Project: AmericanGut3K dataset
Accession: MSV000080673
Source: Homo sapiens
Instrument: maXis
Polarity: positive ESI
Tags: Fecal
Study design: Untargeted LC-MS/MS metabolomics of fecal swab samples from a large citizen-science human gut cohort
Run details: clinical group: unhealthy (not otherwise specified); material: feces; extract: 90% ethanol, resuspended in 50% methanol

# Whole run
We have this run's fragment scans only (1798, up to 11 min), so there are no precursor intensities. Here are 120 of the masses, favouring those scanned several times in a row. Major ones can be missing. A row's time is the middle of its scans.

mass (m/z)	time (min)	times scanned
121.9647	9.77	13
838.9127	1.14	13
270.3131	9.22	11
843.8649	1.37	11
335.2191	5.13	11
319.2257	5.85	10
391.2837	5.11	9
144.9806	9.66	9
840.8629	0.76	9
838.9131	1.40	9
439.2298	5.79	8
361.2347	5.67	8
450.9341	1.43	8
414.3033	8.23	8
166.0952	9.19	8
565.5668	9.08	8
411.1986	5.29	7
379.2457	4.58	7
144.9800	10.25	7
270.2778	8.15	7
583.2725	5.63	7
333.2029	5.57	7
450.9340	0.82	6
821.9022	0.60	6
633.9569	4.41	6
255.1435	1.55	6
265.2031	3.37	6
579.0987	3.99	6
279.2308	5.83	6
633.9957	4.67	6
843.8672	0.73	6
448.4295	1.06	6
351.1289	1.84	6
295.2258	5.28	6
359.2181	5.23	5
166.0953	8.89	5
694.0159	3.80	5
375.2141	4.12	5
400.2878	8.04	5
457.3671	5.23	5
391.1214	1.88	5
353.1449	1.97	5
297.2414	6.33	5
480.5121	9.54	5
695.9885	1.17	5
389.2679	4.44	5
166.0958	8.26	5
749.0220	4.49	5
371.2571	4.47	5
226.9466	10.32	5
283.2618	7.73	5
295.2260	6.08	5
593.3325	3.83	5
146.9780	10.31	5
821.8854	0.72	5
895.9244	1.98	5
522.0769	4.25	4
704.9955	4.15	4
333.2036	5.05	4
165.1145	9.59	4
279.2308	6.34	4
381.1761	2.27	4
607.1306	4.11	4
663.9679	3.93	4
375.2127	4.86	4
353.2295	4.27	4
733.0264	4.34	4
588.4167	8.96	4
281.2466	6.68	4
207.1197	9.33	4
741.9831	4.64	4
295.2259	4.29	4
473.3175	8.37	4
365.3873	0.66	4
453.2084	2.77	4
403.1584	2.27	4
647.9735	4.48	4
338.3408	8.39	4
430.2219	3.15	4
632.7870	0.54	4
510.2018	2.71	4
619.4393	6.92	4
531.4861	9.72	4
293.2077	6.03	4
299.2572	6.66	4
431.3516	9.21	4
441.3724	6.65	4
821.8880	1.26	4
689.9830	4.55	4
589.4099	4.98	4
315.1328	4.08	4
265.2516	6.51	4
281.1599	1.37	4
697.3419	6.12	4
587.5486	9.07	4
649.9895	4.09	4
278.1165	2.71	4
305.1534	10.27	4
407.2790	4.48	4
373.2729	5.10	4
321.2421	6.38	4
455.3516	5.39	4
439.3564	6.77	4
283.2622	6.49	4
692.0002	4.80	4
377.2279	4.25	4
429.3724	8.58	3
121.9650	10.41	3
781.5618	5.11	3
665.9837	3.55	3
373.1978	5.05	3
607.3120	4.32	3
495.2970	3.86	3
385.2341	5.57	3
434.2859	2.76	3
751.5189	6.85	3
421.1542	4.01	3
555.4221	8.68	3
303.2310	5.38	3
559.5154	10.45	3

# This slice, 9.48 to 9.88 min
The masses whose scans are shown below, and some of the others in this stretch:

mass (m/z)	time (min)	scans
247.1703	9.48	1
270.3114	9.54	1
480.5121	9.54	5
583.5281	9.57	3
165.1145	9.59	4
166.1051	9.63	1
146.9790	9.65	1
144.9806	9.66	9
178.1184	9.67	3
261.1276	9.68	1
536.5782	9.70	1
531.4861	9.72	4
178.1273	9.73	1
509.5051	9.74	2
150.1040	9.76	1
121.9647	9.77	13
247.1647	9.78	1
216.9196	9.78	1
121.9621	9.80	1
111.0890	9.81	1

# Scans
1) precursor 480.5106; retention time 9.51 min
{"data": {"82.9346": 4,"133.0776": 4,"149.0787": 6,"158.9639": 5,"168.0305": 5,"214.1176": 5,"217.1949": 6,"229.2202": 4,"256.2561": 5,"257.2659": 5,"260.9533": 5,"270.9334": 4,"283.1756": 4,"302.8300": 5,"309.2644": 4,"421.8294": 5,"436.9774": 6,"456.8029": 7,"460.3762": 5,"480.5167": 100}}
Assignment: Ion formula probably C32H66NO+. This scan alone may not settle the call.

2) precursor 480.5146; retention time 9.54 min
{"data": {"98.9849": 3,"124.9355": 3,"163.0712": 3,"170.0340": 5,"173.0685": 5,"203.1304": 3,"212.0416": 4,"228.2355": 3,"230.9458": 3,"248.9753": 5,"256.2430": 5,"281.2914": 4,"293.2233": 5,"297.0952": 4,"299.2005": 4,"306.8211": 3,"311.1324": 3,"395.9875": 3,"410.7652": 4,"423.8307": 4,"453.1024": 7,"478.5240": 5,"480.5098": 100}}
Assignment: Ion formula probably C32H66NO+. This scan alone may not settle the call.

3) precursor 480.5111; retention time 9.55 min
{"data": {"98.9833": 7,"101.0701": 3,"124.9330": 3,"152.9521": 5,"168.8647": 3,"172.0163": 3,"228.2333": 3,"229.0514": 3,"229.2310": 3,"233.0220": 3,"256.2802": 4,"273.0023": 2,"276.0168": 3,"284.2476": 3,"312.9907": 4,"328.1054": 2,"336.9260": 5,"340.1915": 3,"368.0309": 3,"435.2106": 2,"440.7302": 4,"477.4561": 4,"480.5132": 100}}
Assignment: Ion formula probably C32H66NO+. This scan alone may not settle the call.

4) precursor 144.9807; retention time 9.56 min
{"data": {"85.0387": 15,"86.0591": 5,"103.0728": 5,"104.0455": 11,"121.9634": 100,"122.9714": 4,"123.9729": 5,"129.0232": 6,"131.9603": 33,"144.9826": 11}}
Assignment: Ion formula C2H7ClO3P+; adduct and structure open. This scan alone may not settle the call. Some main peaks are unassigned, so the spectrum may be mixed.

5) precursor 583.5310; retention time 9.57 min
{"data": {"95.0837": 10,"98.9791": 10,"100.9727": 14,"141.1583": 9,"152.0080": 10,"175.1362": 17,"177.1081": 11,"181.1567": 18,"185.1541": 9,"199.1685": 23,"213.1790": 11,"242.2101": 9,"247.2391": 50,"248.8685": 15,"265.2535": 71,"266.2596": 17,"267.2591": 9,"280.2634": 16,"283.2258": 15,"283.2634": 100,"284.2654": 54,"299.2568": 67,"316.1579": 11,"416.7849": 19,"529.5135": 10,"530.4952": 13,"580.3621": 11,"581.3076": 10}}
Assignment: Ion formula probably C36H71O5+.
Candidates for C36H70O5 [M+H]+, with the chance of each:
- 0.31 12-(7-hydroxyoctadecanoyloxy)octadecanoic acid, CCCCCCCCCCCC(O)CCCCCC(=O)OC(CCCCCC)CCCCCCCCCCC(=O)O
- 0.12 12-(12-hydroxyoctadecanoyloxy)octadecanoic acid, CCCCCCC(O)CCCCCCCCCCC(=O)OC(CCCCCC)CCCCCCCCCCC(=O)O
- 0.57 not listed
Assigned peaks:
- 529.5135 C33H69O4+ loss of C3H2O
- 299.2568 C18H35O3+
- 283.2634 C18H35O2+
- 283.2258 C17H31O3+
- 265.2535 C18H33O+
- 247.2391 C18H31+
- 199.1685 C12H23O2+
- 185.1541 C11H21O2+
- 181.1567 C12H21O+
- 95.0837 C7H11+

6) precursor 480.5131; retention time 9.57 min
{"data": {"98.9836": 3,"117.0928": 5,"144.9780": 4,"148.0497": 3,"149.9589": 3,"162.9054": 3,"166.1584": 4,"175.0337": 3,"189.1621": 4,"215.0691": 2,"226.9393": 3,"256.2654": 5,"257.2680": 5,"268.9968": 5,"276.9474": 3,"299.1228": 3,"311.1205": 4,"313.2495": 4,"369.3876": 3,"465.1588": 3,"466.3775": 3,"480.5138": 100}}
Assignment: Ion formula probably C32H66NO+. This scan alone may not settle the call.

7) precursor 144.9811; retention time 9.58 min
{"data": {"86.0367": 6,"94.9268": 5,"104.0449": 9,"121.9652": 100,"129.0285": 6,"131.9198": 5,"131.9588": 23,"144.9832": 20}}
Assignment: Ion formula probably C5H2N2NaS+. This scan alone may not settle the call. Some main peaks are unassigned, so the spectrum may be mixed.

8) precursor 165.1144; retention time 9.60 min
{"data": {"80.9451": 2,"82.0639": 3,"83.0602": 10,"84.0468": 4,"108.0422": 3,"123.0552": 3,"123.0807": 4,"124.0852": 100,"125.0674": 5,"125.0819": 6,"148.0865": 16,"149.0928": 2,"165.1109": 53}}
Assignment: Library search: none. Formula candidates: C8H13N4+ 0.77. Assuming C8H13N4+: assigned product ions: 148.0865 C8H10N3+, 125.0819 C5H9N4+, 124.0852 C6H10N3+, 83.0602 C4H7N2+.

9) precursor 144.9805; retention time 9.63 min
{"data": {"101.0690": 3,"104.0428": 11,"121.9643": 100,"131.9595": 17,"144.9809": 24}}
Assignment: Ion formula C2H7ClO3P+; adduct and structure open. This scan alone may not settle the call. Some main peaks are unassigned, so the spectrum may be mixed.

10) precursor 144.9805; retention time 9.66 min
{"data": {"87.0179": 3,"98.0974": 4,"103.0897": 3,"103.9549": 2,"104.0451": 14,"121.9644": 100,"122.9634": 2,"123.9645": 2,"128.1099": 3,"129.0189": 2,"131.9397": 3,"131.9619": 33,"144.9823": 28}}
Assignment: Ion formula C2H7ClO3P+; adduct and structure open. This scan alone may not settle the call. Some main peaks are unassigned, so the spectrum may be mixed.

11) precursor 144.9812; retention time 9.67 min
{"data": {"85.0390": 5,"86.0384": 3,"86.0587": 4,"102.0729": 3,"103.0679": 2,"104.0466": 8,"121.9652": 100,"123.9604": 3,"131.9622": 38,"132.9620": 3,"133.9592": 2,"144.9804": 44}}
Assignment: Reads as inorganic or metal-containing ion.

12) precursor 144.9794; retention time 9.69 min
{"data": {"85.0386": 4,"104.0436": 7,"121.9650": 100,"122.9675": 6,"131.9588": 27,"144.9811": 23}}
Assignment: Ion formula probably C2H7ClO3P+. This scan alone may not settle the call. Some main peaks are unassigned, so the spectrum may be mixed.

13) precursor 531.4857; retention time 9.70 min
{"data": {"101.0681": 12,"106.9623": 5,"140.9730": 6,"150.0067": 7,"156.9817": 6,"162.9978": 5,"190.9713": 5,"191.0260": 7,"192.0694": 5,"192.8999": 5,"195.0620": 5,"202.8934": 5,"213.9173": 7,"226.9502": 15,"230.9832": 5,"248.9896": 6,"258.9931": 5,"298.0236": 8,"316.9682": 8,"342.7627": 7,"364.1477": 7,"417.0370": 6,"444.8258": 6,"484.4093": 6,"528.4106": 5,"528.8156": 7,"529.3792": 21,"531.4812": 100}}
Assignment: Ion formula probably C32H64N2NaO2+. Another ion of the same compound would help confirm this.

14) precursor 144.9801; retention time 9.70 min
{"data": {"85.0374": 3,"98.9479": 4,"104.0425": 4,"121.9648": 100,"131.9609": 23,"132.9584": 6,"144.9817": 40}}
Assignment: Ion formula C2H7ClO3P+; adduct and structure open. This scan alone may not settle the call. Some main peaks are unassigned, so the spectrum may be mixed.

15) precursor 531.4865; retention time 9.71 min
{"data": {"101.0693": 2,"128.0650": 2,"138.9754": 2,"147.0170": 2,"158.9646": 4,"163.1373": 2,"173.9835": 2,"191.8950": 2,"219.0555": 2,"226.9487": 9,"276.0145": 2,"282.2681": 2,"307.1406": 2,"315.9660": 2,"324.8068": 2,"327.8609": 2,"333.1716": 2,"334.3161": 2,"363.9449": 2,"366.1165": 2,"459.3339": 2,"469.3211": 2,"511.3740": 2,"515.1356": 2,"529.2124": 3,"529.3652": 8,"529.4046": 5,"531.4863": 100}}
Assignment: Ion formula C32H64N2NaO2+; adduct and structure open. Another ion of the same compound would help confirm this.

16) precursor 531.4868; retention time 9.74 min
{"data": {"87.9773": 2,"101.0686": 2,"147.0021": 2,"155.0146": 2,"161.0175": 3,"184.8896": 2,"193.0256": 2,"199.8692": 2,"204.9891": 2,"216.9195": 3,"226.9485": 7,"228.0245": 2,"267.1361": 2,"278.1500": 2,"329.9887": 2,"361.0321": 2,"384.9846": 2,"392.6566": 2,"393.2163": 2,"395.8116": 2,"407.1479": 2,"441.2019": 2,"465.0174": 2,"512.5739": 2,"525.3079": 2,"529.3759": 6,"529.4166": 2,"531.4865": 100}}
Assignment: Ion formula C32H64N2NaO2+; adduct and structure open. Another ion of the same compound would help confirm this.

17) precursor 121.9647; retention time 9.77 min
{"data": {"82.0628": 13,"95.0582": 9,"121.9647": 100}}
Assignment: Reads as inorganic or metal-containing ion. This scan alone may not settle the call.

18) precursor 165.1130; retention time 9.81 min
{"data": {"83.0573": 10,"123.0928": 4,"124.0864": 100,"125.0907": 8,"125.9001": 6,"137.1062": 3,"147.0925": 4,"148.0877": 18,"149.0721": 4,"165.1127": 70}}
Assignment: Ion formula C8H13N4+; adduct and structure open. This scan alone may not settle the call.
Assigned peaks:
- 165.1127 C8H13N4+ precursor
- 148.0877 C8H10N3+ loss of NH3
- 124.0864 C6H10N3+ loss of C2H3N
- 123.0928 C7H11N2+ loss of CH2N2

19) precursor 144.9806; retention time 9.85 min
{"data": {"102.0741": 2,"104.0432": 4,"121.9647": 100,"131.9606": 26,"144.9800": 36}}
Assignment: Ion formula probably C2H7ClO3P+. This scan alone may not settle the call. Some main peaks are unassigned, so the spectrum may be mixed.

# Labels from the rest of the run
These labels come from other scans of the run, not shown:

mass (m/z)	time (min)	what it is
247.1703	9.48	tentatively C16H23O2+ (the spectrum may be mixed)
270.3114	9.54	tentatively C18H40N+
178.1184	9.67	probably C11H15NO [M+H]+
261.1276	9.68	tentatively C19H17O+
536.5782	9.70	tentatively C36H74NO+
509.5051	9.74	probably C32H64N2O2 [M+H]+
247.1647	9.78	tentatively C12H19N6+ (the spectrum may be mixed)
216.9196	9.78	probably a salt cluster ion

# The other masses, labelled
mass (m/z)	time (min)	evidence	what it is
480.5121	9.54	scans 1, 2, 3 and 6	tentatively C32H66NO+
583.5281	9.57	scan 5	tentatively C36H71O5+
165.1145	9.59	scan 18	probably C8H13N4+
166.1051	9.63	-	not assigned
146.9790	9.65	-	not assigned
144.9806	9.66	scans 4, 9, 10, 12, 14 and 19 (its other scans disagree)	probably C2H7ClO3P+ (the spectrum may be mixed)
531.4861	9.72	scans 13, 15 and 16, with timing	probably [M+Na]+ of the molecule that gives 509.5051 (C32H64N2O2)
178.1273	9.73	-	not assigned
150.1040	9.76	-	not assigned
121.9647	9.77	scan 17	probably an inorganic or metal-containing ion
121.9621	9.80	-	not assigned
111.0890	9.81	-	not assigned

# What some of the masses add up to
- At 9.74 min, 2 masses probably come from one molecule, C32H64N2O2: 509.5051 [M+H]+ and 531.4861 [M+Na]+.